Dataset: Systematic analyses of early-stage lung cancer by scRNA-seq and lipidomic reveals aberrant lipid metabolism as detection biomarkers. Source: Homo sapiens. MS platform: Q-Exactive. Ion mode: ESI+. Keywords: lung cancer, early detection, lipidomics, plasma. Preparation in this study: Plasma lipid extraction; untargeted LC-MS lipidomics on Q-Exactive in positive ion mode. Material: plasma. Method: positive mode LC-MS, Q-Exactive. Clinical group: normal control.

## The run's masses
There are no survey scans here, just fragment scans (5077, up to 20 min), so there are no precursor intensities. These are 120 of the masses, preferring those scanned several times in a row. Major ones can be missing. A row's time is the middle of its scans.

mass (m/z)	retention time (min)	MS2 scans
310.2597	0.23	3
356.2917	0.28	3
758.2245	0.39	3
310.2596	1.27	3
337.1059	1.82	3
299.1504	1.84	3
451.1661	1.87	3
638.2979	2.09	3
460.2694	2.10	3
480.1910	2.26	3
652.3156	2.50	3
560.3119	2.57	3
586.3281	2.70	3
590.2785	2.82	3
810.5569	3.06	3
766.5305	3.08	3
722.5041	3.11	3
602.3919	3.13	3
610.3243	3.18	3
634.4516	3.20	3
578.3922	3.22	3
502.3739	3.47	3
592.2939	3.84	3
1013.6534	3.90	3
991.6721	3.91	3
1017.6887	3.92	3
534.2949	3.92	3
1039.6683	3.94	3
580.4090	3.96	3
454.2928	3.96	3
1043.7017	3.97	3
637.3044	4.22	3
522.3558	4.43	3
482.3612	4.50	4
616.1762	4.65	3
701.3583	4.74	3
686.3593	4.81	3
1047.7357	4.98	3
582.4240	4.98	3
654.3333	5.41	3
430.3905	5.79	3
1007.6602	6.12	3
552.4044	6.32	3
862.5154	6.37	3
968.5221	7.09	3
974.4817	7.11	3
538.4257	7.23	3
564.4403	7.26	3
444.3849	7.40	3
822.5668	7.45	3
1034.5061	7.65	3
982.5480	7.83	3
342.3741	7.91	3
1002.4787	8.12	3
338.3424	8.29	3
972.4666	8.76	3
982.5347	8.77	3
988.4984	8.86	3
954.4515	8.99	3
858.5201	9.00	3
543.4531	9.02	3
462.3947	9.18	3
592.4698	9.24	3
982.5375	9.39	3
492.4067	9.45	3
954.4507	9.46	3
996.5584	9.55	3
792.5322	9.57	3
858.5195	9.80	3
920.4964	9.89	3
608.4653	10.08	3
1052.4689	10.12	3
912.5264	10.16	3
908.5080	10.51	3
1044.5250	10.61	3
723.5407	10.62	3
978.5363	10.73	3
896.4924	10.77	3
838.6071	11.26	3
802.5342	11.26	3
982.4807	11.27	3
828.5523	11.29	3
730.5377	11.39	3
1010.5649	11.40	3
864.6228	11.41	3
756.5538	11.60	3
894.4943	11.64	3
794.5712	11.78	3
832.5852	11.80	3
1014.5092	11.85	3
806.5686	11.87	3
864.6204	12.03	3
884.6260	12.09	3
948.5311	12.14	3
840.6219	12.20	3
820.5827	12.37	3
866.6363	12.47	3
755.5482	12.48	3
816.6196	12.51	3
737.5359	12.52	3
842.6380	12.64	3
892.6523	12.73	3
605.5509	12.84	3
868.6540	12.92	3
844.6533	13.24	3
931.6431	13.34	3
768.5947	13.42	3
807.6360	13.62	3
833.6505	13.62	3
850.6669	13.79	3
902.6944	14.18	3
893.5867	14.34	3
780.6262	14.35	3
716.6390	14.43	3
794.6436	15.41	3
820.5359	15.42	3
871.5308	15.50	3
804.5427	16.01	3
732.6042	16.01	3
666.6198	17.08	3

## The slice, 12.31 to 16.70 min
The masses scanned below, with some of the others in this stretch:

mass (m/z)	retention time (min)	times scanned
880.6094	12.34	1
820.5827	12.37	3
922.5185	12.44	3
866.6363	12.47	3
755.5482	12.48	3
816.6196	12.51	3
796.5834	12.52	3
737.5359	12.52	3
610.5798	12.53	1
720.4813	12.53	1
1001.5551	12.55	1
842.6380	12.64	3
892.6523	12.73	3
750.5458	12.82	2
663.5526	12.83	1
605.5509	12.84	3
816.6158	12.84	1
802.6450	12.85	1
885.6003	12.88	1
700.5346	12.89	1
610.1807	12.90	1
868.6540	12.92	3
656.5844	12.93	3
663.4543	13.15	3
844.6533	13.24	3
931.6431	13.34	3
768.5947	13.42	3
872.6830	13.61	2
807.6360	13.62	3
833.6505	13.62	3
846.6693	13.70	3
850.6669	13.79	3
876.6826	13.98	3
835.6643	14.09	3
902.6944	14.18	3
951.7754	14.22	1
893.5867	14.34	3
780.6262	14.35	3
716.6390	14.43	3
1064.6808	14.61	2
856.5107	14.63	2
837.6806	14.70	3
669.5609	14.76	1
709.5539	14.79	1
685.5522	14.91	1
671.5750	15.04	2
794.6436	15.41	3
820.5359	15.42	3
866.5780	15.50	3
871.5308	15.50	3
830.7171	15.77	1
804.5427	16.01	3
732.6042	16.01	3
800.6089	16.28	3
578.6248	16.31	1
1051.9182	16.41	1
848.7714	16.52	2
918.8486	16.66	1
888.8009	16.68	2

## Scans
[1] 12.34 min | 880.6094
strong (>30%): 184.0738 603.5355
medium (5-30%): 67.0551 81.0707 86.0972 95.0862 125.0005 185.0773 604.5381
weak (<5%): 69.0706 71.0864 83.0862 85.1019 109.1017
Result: [M]+ of C49H87NO10P; a weak lead is PC(DiMe(11,5)/MonoMe(9,5)), CCCCCc1cc(C)c(CCCCCCCCC(=O)OC(COC(=O)CCCCCCCCCCc2oc(CCCCC)c(C)c2C)COP(=O)(O)OCC[N+](C)(C)C)o1 or something close to it.
Assigned peaks: 603.5355 C39H71O4+; 125.0005 C2H6O4P+; 95.0862 C7H11+; 86.0972 C5H12N+; 81.0707 C6H9+; 71.0864 C5H11+; 67.0551 C5H7+

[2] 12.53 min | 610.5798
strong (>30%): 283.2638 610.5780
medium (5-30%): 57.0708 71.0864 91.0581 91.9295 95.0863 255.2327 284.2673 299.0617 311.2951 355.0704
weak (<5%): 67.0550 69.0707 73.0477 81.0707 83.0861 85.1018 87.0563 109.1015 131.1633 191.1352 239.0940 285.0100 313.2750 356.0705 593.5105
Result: Composition C38H76NO4+; not identified further.
Assigned peaks: 610.5780 C38H76NO4+ (precursor); 311.2951 C20H39O2+; 283.2638 C18H35O2+; 255.2327 C16H31O2+; 95.0863 C7H11+; 71.0864 C5H11+; 57.0708 C4H9+

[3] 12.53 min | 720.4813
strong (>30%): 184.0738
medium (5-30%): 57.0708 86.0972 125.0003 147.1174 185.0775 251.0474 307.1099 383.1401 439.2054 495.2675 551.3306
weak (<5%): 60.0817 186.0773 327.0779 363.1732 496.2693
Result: By mass alone: 147.1174 C11H15+, 86.0972 C5H12N+, 57.0708 C4H9+.

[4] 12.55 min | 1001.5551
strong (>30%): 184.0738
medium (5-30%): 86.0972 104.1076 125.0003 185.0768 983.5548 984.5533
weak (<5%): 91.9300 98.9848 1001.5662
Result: By mass alone: 104.1076 C5H14NO+, 86.0972 C5H12N+.

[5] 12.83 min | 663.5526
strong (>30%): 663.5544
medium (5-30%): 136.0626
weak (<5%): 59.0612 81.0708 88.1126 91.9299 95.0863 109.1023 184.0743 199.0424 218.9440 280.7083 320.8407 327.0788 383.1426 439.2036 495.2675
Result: By mass alone: 109.1023 C8H13+, 95.0863 C7H11+, 88.1126 C5H14N+, 81.0708 C6H9+, 59.0612 C2H7N2+.

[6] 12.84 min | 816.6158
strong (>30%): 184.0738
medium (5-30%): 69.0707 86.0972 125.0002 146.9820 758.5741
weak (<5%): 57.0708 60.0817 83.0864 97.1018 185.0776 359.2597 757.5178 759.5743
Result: By mass alone: 86.0972 C5H12N+, 69.0707 C5H9+.

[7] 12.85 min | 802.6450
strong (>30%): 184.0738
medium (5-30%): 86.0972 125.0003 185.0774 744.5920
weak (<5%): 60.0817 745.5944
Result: Tentatively the lipid SM 39:3;O3 (C44H85N2O7P, [M+NH4]+).
Assigned peaks: 744.5920 C42H83NO7P+ loss of C2H6N2; 125.0003 C2H6O4P+; 86.0972 C5H12N+

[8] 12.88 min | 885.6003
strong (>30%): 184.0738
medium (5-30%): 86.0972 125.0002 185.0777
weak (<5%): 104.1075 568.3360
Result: Ion formula probably C48H87NO11P+. What was isolated is the M+1 isotope of that ion.

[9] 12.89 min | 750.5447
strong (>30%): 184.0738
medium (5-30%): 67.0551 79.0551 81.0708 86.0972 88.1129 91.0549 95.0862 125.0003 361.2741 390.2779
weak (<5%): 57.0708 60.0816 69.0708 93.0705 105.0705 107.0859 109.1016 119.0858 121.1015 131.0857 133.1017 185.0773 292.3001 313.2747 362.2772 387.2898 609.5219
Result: Ion formula probably C43H77NO7P+. Class: Glycerophospholipids.
Assigned peaks: 390.2779 C20H41NO4P+; 361.2741 C23H37O3+; 125.0003 C2H6O4P+; 119.0858 C9H11+; 95.0862 C7H11+; 93.0705 C7H9+; 91.0549 C7H7+; 88.1129 C5H14N+; 86.0972 C5H12N+; 81.0708 C6H9+; 79.0551 C6H7+; 67.0551 C5H7+

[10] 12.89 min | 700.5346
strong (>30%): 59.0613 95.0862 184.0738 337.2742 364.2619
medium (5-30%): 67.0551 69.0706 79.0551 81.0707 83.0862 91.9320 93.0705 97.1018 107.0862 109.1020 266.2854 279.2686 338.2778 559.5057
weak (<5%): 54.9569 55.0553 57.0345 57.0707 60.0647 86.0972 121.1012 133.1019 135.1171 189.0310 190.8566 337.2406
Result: Likely formula C39H74NO7P ([M+H]+, ion C39H75NO7P+). Class: Glycerophospholipids.
Assigned peaks: 364.2619 C18H39NO4P+; 337.2742 C21H37O3+; 279.2686 C19H35O+; 266.2854 C18H36N+; 135.1171 C10H15+; 133.1019 C10H13+; 121.1012 C9H13+; 109.1020 C8H13+; 107.0862 C8H11+; 97.1018 C7H13+; 95.0862 C7H11+; 93.0705 C7H9+; 83.0862 C6H11+; 81.0707 C6H9+; 79.0551 C6H7+; 69.0706 C5H9+; 67.0551 C5H7+

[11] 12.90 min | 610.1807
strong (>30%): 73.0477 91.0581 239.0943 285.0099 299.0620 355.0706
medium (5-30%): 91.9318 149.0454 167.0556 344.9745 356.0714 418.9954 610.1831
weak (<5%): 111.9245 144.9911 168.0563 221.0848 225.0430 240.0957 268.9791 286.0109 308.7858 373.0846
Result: Likely siloxane background ion.

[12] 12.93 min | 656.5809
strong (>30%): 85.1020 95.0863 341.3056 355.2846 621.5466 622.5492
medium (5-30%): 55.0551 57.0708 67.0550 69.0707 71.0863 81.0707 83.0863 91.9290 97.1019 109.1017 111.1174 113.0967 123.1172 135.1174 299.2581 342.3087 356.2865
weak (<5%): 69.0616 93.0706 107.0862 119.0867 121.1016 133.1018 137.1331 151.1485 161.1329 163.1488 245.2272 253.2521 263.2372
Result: Ion formula probably C39H78NO6+.
Assigned peaks: 621.5466 C39H73O5+ loss of H2O + NH3; 355.2846 C21H39O4+; 341.3056 C21H41O3+; 299.2581 C18H35O3+; 263.2372 C18H31O+; 137.1331 C10H17+; 135.1174 C10H15+; 133.1018 C10H13+; 123.1172 C9H15+; 121.1016 C9H13+; 113.0967 C7H13O+; 111.1174 C8H15+; 109.1017 C8H13+; 97.1019 C7H13+; 95.0863 C7H11+; 85.1020 C6H13+; 83.0863 C6H11+; 81.0707 C6H9+; 71.0863 C5H11+; 69.0707 C5H9+; 67.0550 C5H7+; 57.0708 C4H9+; 55.0551 C4H7+

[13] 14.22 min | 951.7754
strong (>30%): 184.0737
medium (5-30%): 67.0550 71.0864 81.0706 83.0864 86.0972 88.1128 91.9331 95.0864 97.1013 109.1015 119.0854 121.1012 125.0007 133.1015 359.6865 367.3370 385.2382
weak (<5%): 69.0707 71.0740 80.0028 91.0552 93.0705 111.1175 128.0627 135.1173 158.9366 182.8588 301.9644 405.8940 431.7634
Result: By mass alone: 133.1015 C10H13+, 109.1015 C8H13+, 97.1013 C7H13+, 95.0864 C7H11+, 88.1128 C5H14N+, 86.0972 C5H12N+, 83.0864 C6H11+, 81.0706 C6H9+, 71.0864 C5H11+, 67.0550 C5H7+.

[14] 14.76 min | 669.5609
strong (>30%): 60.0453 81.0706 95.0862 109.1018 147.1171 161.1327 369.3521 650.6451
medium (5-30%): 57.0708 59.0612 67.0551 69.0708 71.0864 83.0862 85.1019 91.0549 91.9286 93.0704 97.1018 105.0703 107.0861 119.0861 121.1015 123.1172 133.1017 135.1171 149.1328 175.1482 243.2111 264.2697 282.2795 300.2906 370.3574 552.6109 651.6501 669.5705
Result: Ion formula probably C42H78KO3+. This ion alone may not settle the call.
Assigned peaks: 369.3521 C27H45+; 243.2111 C18H27+; 175.1482 C13H19+; 161.1327 C12H17+; 149.1328 C11H17+; 147.1171 C11H15+; 135.1171 C10H15+; 133.1017 C10H13+; 123.1172 C9H15+; 121.1015 C9H13+; 119.0861 C9H11+; 109.1018 C8H13+; 107.0861 C8H11+; 105.0703 C8H9+; 97.1018 C7H13+; 95.0862 C7H11+; 93.0704 C7H9+; 91.0549 C7H7+; 85.1019 C6H13+; 83.0862 C6H11+; 81.0706 C6H9+; 71.0864 C5H11+; 69.0708 C5H9+; 67.0551 C5H7+; 57.0708 C4H9+

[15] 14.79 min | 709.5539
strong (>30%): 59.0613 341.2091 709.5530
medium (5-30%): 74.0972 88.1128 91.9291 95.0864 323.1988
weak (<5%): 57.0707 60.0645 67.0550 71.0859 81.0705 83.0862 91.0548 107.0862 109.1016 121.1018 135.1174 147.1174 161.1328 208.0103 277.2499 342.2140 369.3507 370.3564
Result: By mass alone: 161.1328 C12H17+, 147.1174 C11H15+, 121.1018 C9H13+, 109.1016 C8H13+, 107.0862 C8H11+, 95.0864 C7H11+, 88.1128 C5H14N+, 81.0705 C6H9+, 74.0972 C4H12N+, 67.0550 C5H7+, 59.0613 C2H7N2+.

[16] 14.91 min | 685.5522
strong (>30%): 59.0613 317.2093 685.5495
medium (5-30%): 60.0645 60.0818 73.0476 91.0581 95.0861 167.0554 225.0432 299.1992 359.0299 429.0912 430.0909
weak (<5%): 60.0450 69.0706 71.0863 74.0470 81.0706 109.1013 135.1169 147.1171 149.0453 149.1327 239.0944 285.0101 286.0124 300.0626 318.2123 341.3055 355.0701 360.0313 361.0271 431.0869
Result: By mass alone: 95.0861 C7H11+, 60.0818 C3H10N+, 59.0613 C2H7N2+.

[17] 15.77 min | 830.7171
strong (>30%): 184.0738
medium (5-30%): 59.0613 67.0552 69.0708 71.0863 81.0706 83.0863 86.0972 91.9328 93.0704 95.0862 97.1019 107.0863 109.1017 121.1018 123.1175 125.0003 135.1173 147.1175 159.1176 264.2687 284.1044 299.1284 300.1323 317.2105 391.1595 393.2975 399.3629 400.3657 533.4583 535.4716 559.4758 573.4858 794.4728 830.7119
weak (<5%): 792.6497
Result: By mass alone: 159.1176 C12H15+, 147.1175 C11H15+, 135.1173 C10H15+, 123.1175 C9H15+, 121.1018 C9H13+, 109.1017 C8H13+, 107.0863 C8H11+, 97.1019 C7H13+, 95.0862 C7H11+, 93.0704 C7H9+, 86.0972 C5H12N+, 83.0863 C6H11+, 81.0706 C6H9+, 71.0863 C5H11+, 69.0708 C5H9+, 67.0552 C5H7+, 59.0613 C2H7N2+.

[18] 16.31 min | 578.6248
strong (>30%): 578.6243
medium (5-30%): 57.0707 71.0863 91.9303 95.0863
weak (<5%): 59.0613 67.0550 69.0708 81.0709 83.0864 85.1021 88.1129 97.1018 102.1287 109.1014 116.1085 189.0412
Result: Composition C39H80NO+; not identified further.
Assigned peaks: 578.6243 C39H80NO+ (precursor); 116.1085 C6H14NO+; 109.1014 C8H13+; 102.1287 C6H16N+; 97.1018 C7H13+; 95.0863 C7H11+; 88.1129 C5H14N+; 85.1021 C6H13+; 83.0864 C6H11+; 81.0709 C6H9+; 71.0863 C5H11+; 69.0708 C5H9+; 67.0550 C5H7+; 57.0707 C4H9+

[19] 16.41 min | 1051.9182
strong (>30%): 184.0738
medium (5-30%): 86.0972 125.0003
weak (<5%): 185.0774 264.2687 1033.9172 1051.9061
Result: Likely formula C63H120NO7P ([M+NH4]+, ion C63H124N2O7P+).
Assigned peaks: 264.2687 C18H34N+; 125.0003 C2H6O4P+; 86.0972 C5H12N+
Structure candidates for C63H123N2O7P [M+H]+, most likely first: CCCCCCCCC=CCCCCCCCCCCCCCC(=O)OC(C=CCCCCCCCCCCCCC)C(COP(=O)([O-])OCC[N+](C)(C)C)NC(=O)CCCCCCCCCCCCCCC: 0.06; CCCCCCCCC=CCCCCCCCCCCCC(=O)OC(C=CCCCCCCCCCCCCC)C(COP(=O)([O-])OCC[N+](C)(C)C)NC(=O)CCCCCCCCCCCCCCCCC: 0.04; other: 0.90

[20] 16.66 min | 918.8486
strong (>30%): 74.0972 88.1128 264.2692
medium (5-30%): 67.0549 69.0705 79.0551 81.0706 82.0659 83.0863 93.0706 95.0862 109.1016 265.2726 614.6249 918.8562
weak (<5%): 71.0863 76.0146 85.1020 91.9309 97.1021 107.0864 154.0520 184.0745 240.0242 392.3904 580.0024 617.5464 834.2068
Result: Ion formula probably C58H112NO6+. The call may need more than this one scan.
Assigned peaks: 918.8562 C58H112NO6+ (precursor); 614.6249 C42H80NO+; 264.2692 C18H34N+; 109.1016 C8H13+; 97.1021 C7H13+; 95.0862 C7H11+; 93.0706 C7H9+; 83.0863 C6H11+; 81.0706 C6H9+; 79.0551 C6H7+; 69.0705 C5H9+; 67.0549 C5H7+

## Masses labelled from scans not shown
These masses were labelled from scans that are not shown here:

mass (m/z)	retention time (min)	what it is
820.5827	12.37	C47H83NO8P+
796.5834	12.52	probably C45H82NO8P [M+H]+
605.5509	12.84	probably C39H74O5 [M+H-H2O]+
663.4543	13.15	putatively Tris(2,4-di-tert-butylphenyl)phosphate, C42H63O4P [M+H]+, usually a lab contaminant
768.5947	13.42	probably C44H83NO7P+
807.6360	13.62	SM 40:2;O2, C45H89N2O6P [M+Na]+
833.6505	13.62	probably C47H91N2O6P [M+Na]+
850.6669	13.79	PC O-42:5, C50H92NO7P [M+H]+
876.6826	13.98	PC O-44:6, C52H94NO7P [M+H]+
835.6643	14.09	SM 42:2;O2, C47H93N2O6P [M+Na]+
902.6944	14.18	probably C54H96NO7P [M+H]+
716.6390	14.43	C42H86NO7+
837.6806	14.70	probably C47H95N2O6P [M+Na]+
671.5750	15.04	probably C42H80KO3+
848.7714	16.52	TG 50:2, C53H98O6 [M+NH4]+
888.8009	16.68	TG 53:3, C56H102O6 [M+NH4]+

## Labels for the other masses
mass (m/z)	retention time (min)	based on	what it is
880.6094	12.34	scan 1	tentatively PC(DiMe(11,5)/MonoMe(9,5)) or an isomer, C49H87NO10P [M]+
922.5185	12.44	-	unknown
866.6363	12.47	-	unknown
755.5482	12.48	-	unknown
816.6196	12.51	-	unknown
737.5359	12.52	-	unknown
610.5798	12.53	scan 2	C38H76NO4+
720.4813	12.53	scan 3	unknown
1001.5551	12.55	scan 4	unknown
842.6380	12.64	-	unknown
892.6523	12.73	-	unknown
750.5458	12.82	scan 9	tentatively C43H77NO7P+
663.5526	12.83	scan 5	unknown
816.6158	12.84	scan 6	unknown
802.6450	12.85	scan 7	tentatively SM 39:3;O3, C44H85N2O7P [M+NH4]+
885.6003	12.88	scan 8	perhaps an isotope peak of C48H87NO11P+
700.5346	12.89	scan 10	probably C39H74NO7P [M+H]+
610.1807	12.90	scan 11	probably a siloxane background ion
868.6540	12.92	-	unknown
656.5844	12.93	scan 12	tentatively C39H78NO6+
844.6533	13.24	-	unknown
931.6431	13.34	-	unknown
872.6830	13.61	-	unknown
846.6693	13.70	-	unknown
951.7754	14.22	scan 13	unknown
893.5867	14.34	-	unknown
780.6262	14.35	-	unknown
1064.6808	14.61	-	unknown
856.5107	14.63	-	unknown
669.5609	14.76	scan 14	tentatively C42H78KO3+
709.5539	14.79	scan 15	unknown
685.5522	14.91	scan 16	unknown
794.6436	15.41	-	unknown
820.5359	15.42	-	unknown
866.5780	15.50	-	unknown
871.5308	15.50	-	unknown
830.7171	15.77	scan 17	unknown
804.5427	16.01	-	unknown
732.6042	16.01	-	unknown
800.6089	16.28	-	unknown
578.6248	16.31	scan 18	C39H80NO+
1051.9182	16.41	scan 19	probably C63H120NO7P [M+NH4]+
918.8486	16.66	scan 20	tentatively C58H112NO6+